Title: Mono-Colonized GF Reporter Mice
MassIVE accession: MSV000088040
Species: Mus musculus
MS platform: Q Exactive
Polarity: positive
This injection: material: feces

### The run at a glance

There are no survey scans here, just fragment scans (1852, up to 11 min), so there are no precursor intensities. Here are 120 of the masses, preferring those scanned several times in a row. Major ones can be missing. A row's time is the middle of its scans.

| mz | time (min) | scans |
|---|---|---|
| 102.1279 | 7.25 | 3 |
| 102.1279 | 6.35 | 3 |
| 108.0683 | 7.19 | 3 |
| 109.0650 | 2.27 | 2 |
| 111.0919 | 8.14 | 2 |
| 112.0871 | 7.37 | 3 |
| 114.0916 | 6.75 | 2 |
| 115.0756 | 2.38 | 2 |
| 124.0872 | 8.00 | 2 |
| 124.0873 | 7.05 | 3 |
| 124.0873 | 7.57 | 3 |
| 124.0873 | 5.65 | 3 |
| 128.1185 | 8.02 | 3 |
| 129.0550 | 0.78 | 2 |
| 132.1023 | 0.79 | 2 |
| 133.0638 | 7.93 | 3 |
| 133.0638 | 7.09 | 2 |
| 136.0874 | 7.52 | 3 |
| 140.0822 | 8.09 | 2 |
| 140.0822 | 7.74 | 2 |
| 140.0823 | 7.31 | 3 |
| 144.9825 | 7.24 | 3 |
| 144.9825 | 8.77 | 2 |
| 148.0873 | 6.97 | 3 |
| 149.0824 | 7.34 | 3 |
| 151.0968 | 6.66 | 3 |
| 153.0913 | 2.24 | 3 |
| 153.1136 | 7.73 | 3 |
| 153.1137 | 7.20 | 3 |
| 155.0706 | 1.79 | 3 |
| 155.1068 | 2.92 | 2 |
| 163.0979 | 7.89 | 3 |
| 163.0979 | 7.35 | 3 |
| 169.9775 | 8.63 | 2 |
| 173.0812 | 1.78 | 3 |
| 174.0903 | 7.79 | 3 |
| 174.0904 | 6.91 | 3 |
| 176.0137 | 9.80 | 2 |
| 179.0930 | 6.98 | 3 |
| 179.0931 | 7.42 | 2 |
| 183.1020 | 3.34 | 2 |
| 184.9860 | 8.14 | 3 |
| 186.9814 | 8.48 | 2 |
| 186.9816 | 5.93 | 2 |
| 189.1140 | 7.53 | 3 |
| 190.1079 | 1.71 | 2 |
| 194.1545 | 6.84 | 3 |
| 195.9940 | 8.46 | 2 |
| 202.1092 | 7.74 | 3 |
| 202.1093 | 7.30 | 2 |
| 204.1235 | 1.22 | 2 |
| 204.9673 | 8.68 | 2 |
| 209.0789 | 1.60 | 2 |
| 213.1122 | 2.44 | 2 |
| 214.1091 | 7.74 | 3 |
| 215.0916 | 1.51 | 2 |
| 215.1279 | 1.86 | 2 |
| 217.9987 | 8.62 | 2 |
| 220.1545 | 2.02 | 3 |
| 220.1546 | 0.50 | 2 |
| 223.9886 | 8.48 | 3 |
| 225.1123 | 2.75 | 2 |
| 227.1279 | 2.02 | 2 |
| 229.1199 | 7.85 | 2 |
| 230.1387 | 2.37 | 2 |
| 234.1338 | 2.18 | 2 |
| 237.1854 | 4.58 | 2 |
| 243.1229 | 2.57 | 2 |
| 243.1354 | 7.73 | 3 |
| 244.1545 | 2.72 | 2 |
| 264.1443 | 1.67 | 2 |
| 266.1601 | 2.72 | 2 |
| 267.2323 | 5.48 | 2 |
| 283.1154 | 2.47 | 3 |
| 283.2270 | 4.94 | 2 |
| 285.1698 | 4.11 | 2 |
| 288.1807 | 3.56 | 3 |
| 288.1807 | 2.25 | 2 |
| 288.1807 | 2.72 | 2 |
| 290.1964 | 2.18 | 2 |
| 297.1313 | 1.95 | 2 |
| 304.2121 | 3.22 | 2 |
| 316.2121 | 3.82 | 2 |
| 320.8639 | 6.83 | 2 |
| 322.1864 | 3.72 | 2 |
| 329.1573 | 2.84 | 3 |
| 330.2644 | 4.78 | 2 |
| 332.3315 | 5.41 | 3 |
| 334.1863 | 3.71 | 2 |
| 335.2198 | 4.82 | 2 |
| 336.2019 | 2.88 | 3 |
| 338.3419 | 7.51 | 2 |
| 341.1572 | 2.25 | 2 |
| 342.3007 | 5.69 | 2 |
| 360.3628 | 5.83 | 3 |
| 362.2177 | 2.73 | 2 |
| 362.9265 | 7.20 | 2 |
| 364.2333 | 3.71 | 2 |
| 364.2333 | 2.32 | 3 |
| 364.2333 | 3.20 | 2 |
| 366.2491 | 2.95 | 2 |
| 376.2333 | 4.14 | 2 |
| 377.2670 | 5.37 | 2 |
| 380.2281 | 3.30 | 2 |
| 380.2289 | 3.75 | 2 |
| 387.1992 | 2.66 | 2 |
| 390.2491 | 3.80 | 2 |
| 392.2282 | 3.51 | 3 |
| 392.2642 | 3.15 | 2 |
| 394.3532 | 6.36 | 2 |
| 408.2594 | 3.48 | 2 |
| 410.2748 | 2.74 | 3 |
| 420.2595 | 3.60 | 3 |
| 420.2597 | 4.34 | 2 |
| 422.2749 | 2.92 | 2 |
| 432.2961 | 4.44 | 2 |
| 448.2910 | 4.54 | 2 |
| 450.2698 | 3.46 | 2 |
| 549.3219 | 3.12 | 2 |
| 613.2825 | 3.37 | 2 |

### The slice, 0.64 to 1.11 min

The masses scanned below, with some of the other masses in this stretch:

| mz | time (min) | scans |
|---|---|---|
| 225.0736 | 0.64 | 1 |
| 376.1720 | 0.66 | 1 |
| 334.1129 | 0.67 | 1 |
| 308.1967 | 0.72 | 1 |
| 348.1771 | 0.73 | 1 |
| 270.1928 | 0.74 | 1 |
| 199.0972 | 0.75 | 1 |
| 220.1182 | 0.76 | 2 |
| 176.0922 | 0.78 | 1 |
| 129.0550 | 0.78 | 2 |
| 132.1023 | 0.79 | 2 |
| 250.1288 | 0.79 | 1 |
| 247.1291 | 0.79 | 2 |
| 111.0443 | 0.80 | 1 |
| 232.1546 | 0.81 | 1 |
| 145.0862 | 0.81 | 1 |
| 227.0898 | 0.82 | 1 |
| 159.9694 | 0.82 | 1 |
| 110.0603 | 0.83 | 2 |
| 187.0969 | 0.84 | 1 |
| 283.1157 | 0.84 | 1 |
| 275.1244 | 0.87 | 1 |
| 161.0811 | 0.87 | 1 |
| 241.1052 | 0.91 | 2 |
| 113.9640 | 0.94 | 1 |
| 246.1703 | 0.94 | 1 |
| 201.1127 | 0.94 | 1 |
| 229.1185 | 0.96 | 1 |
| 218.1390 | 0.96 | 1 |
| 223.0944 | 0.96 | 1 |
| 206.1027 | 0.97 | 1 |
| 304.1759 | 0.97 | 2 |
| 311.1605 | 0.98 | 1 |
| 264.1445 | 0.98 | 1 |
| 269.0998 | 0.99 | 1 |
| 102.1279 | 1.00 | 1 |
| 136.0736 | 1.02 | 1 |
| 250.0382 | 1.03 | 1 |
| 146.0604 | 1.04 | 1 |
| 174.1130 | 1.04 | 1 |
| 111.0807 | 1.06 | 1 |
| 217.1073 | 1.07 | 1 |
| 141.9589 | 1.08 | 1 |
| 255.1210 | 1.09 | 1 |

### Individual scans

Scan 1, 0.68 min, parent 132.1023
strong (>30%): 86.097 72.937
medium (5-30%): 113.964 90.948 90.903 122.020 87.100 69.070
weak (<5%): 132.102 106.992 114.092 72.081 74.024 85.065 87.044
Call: Composition C6H14NO2+; not identified further. Class: Carboxylic acids and derivatives. May be an in-source fragment.
Fragment ions:
- 132.102 precursor
- 86.097 C5H12N+ (CH2O2 lost)
- 69.070 C5H9+ (CH5NO2 lost)

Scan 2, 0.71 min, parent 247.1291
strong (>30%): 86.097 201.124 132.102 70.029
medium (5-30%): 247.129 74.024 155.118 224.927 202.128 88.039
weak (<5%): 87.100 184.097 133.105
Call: C10H19N2O5+; most likely C10H18N2O5 as [M+H]+. No structure assigned.
Candidates for C10H18N2O5 [M+H]+, with the chance of each:
- beta-Aspartylleucine, CC(C)CC(NC(=O)CC(N)C(=O)O)C(=O)O: 43%
- Asp-Ile, CCC(C)C(NC(=O)C(N)CC(=O)O)C(=O)O: 3%
- something else: 54%
Fragment ions:
- 247.129 precursor
- 201.124 C9H17N2O3+ (CH2O2 lost)
- 155.118 C8H15N2O+ (C2H4O4 lost)
- 132.102 C6H14NO2+ (C4H5NO3 lost)
- 88.039 C3H6NO2+ (C7H13NO3 lost)
- 86.097 C5H12N+ (C5H7NO5 lost)
- 74.024 C2H4NO2+ (C8H15NO3 lost)
- 70.029 C3H4NO+ (C7H15NO4 lost)

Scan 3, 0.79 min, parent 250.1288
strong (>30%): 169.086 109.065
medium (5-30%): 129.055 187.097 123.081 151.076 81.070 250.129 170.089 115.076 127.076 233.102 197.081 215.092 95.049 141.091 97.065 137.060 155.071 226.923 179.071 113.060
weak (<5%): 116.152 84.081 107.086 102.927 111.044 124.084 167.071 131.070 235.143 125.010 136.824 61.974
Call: Composition C10H20NO6+; not identified further.
Fragment ions:
- 250.129 precursor
- 233.102 C10H17O6+ (NH3 lost)
- 215.092 C10H15O5+ (H2O + NH3 lost)
- 197.081 C10H13O4+ (2 H2O + NH3 lost)
- 187.097 C9H15O4+ (CH5NO2 lost)
- 179.071 C10H11O3+
- 169.086 C9H13O3+
- 155.071 C8H11O3+
- 151.076 C9H11O2+
- 141.091 C8H13O2+ (C2H7NO4 lost)
- 137.060 C8H9O2+
- 129.055 C6H9O3+ (C4H11NO3 lost)
- 127.076 C7H11O2+ (C3H9NO4 lost)
- 115.076 C6H11O2+ (C4H9NO4 lost)
- 113.060 C6H9O2+ (C4H11NO4 lost)
- 109.065 C7H9O+
- 107.086 C8H11+
- 97.065 C6H9O+ (C4H11NO5 lost)
- 95.049 C6H7O+
- 81.070 C6H9+ (C4H11NO6 lost)

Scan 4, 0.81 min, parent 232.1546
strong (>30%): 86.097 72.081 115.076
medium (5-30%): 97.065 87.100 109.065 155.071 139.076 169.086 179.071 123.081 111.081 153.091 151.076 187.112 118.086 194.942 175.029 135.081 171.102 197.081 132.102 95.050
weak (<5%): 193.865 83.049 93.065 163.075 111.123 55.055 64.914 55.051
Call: Composition C11H22NO4+; not identified further. Class: Carboxylic acids and derivatives.
Fragment ions:
- 171.102 C9H15O3+ (C2H7NO lost)
- 169.086 C9H13O3+
- 155.071 C8H11O3+
- 153.091 C9H13O2+
- 151.076 C9H11O2+
- 139.076 C8H11O2+
- 135.081 C9H11O+
- 132.102 C6H14NO2+ (C5H8O2 lost)
- 118.086 C5H12NO2+ (C6H10O2 lost)
- 115.076 C6H11O2+ (C5H11NO2 lost)
- 111.081 C7H11O+ (C4H11NO3 lost)
- 109.065 C7H9O+
- 97.065 C6H9O+ (C5H13NO3 lost)
- 95.050 C6H7O+
- 86.097 C5H12N+ (C6H10O4 lost)
- 83.049 C5H7O+ (C6H15NO3 lost)
- 72.081 C4H10N+ (C7H12O4 lost)
- 55.055 C4H7+ (C7H15NO4 lost)

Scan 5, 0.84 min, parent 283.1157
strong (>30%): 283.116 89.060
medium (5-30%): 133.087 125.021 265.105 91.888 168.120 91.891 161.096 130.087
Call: Composition C12H20NaO6+; not identified further.
Fragment ions:
- 283.116 precursor
- 265.105 C12H18NaO5+ (H2O lost)
- 161.096 C11H13O+
- 133.087 C6H13O3+ (C6H7NaO3 lost)
- 125.021 C4H6NaO3+ (C8H14O3 lost)
- 89.060 C4H9O2+ (C8H11NaO4 lost)

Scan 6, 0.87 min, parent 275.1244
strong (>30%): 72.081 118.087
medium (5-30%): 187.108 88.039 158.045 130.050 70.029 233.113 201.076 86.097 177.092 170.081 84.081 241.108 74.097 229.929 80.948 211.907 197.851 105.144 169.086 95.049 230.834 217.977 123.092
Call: C11H19N2O6+; most likely C11H18N2O6 as [M+H]+. No structure assigned. Class: Carboxylic acids and derivatives.
Fragment ions:
- 233.113 C9H17N2O5+ (C2H2O lost)
- 201.076 C9H13O5+ (C2H6N2O lost)
- 187.108 C8H15N2O3+ (C3H4O3 lost)
- 170.081 C8H12NO3+ (C3H7NO3 lost)
- 169.086 C9H13O3+ (C2H6N2O3 lost)
- 158.045 C6H8NO4+ (C5H11NO2 lost)
- 130.050 C5H8NO3+ (C6H11NO3 lost)
- 118.087 C5H12NO2+ (C6H7NO4 lost)
- 95.049 C6H7O+ (C5H12N2O5 lost)
- 88.039 C3H6NO2+ (C8H13NO4 lost)
- 86.097 C5H12N+ (C6H7NO6 lost)
- 84.081 C5H10N+ (C6H9NO6 lost)
- 74.097 C4H12N+
- 72.081 C4H10N+
- 70.029 C3H4NO+

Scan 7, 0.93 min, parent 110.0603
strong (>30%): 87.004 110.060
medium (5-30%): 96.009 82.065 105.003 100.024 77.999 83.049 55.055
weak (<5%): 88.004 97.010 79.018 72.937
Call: Composition C6H8NO+; not identified further. This scan alone may not settle the call. Some main peaks are unassigned, so the spectrum may be mixed.

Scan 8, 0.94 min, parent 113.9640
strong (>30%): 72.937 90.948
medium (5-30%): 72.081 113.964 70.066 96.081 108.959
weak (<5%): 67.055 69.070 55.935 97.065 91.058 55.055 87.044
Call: Likely iron adduct ion: FeC2H4NO+.

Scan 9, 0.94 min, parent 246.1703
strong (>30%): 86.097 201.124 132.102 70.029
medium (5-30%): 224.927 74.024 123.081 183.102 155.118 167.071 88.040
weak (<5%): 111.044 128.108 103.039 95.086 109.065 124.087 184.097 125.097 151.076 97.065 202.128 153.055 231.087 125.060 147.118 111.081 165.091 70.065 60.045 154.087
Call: Composition C12H24NO4+; not identified further. Class: Carboxylic acids and derivatives.
Fragment ions:
- 183.102 C10H15O3+
- 132.102 C6H14NO2+ (C6H10O2 lost)
- 128.108 C7H14NO+ (C5H10O3 lost)
- 111.044 C6H7O2+
- 109.065 C7H9O+
- 103.039 C4H7O3+ (C8H17NO lost)
- 95.086 C7H11+ (C5H13NO4 lost)
- 88.040 C3H6NO2+ (C9H18O2 lost)
- 86.097 C5H12N+ (C7H12O4 lost)
- 74.024 C2H4NO2+ (C10H20O2 lost)
- 70.029 C3H4NO+ (C9H20O3 lost)

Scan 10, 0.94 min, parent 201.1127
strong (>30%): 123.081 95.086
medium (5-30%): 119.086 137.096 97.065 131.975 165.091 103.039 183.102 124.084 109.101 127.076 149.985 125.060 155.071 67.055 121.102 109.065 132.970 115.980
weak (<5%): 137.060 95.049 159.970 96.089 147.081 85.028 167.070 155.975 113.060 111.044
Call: C10H17O4+; most likely C10H16O4 as [M+H]+. No structure assigned.
Fragment ions:
- 183.102 C10H15O3+ (H2O lost)
- 165.091 C10H13O2+ (2 H2O lost)
- 155.071 C8H11O3+ (C2H6O lost)
- 137.096 C9H13O+ (CH2O2 + H2O lost)
- 137.060 C8H9O2+
- 127.076 C7H11O2+ (C3H6O2 lost)
- 125.060 C7H9O2+ (C3H8O2 lost)
- 119.086 C9H11+
- 109.101 C8H13+ (C2H4O4 lost)
- 109.065 C7H9O+ (C3H8O3 lost)
- 103.039 C4H7O3+ (C6H10O lost)
- 97.065 C6H9O+ (C4H8O3 lost)
- 95.086 C7H11+ (C3H6O4 lost)
- 95.049 C6H7O+ (C4H10O3 lost)
- 67.055 C5H7+ (C5H10O4 lost)

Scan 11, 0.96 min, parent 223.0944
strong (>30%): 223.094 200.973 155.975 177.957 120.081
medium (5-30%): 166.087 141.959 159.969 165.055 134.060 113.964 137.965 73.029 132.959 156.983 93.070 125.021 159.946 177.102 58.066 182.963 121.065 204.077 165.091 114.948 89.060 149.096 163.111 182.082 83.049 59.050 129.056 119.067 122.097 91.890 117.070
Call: Appears at about the same time as scan 10, and together they fit one molecule, C10H16O4, as [M+H]+ there and [M+Na]+ here. Without that clue: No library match. No formula scored well. Low-mass fragments fit 129.056 C6H9O3+, 120.081 C8H10N+, 93.070 C7H9+, 89.060 C4H9O2+, 83.049 C5H7O+, 73.029 C3H5O2+, 59.050 C3H7O+, 58.066 C3H8N+.

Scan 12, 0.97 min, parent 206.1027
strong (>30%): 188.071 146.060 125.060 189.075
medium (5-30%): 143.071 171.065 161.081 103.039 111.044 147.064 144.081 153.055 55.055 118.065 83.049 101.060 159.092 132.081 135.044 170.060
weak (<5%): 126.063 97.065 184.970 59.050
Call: C8H16NO5+; most likely C8H12O5 as [M+NH4]+. No structure assigned.

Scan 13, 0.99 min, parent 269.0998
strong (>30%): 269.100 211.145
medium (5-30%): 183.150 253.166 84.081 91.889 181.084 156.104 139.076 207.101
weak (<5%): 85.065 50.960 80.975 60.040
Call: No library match. No formula scored well. Low-mass fragments fit 139.076 C8H11O2+, 85.065 C5H9O+, 84.081 C5H10N+.

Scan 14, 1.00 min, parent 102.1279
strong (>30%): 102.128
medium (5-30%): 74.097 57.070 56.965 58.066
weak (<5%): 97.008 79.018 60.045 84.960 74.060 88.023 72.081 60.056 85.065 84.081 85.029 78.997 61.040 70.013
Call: C6H16N+; most likely C6H15N as [M+H]+. No structure assigned. Class: Organonitrogen compounds.
Candidates for C6H15N [M+H]+, with the chance of each:
- Triethylamine, CCN(CC)CC: 44%
- something else: 56%
Fragment ions:
- 102.128 precursor
- 74.097 C4H12N+ (C2H4 lost)
- 72.081 C4H10N+ (C2H6 lost)
- 58.066 C3H8N+ (C3H8 lost)
- 57.070 C4H9+ (C2H7N lost)

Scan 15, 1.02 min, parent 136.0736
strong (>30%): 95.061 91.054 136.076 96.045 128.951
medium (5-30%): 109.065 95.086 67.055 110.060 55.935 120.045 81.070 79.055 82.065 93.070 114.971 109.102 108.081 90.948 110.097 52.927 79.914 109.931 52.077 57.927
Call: Tentative composition C8H10NO+.
Fragment ions:
- 136.076 precursor
- 120.045 C7H6NO+ (CH4 lost)
- 110.060 C6H8NO+ (C2H2 lost)
- 109.065 C7H9O+ (HCN lost)
- 108.081 C7H10N+ (CO lost)
- 96.045 C5H6NO+ (C3H4 lost)
- 93.070 C7H9+ (HNCO lost)
- 91.054 C7H7+ (CH3NO lost)
- 82.065 C5H8N+ (C3H2O lost)
- 81.070 C6H9+ (C2HNO lost)
- 79.055 C6H7+ (C2H3NO lost)
- 67.055 C5H7+ (C3H3NO lost)

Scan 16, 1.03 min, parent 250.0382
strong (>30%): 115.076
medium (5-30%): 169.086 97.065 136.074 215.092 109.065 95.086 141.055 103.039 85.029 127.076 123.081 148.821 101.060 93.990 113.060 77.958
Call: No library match. Formula candidates: C8H12NO6S+, score 0.81. If right, neutral C8H11NO6S, [M+H]+. Assuming C8H12NO6S+: peaks explained: 141.055 C7H9O3+, 127.076 C7H11O2+, 115.076 C6H11O2+, 113.060 C6H9O2+, 109.065 C7H9O+, 103.039 C4H7O3+, 101.060 C5H9O2+, 97.065 C6H9O+, 95.086 C7H11+, 85.029 C4H5O2+.

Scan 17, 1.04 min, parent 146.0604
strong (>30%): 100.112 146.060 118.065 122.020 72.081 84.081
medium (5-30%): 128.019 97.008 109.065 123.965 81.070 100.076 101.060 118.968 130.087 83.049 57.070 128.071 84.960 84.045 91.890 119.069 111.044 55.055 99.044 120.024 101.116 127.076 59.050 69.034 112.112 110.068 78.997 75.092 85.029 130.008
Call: Composition C9H8NO+; not identified further. This scan alone may not settle the call. Some main peaks are unassigned, so the spectrum may be mixed.

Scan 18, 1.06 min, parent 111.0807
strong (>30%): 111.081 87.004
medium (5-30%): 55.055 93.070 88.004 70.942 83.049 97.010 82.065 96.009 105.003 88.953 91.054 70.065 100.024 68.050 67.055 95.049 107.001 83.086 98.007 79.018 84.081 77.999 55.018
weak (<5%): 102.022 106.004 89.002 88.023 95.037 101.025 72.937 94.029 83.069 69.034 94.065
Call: Tentative composition C7H11O+.

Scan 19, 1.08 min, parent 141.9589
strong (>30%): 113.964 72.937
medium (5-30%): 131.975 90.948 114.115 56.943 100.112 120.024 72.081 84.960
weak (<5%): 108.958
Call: Reads as inorganic or metal-containing ion.

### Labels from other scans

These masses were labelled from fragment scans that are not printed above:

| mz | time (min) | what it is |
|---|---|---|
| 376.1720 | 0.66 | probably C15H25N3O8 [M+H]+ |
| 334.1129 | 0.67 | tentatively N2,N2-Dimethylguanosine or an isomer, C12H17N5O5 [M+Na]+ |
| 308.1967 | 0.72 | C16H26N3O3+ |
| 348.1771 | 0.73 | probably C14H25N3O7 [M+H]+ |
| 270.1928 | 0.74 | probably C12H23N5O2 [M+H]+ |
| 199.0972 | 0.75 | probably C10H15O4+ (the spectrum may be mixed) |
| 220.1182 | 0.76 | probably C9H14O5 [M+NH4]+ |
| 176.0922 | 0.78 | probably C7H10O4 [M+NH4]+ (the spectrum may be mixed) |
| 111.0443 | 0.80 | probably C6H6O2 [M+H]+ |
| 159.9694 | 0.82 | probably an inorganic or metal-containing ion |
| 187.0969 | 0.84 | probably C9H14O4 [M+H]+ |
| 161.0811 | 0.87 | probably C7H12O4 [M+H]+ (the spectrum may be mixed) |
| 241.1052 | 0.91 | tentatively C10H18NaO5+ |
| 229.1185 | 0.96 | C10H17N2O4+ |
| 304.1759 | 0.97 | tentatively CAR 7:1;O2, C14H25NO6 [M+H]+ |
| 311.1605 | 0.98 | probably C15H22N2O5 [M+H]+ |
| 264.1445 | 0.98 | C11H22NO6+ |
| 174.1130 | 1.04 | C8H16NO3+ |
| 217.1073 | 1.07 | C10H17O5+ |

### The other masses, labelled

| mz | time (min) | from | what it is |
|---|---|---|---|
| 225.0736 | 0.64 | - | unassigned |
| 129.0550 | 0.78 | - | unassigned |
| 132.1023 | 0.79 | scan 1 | C6H14NO2+ |
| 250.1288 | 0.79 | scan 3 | C10H20NO6+ |
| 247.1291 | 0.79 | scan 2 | probably C10H18N2O5 [M+H]+ |
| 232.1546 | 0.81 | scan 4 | C11H22NO4+ |
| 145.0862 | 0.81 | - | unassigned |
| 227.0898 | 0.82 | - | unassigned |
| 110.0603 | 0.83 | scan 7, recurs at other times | probably C6H8NO+ (the spectrum may be mixed) (perhaps background, or a peak's tail) |
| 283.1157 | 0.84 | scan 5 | C12H20NaO6+ |
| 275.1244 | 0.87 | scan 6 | probably C11H18N2O6 [M+H]+ |
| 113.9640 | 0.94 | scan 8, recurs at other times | probably an iron adduct ion (perhaps background, or a peak's tail) |
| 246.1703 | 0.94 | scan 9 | C12H24NO4+ |
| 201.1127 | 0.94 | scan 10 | probably C10H16O4 [M+H]+ |
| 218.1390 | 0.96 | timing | probably [M+NH4]+ of the molecule that gives 201.1127 (C10H16O4) |
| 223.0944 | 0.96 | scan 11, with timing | probably [M+Na]+ of the molecule that gives 201.1127 (C10H16O4) |
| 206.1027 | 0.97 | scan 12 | probably C8H12O5 [M+NH4]+ |
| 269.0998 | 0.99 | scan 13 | unassigned |
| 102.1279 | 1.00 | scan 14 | probably C6H15N [M+H]+ |
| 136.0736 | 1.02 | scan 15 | tentatively C8H10NO+ |
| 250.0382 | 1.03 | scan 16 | unassigned |
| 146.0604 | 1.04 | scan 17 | probably C9H8NO+ (the spectrum may be mixed) |
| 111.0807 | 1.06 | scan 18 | tentatively C7H11O+ |
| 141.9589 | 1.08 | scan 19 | probably an inorganic or metal-containing ion |
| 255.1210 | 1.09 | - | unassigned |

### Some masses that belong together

- At 0.94 min, 3 masses probably come from one molecule, C10H16O4: 201.1127 [M+H]+, 223.0944 [M+Na]+ and 218.1390 [M+NH4]+.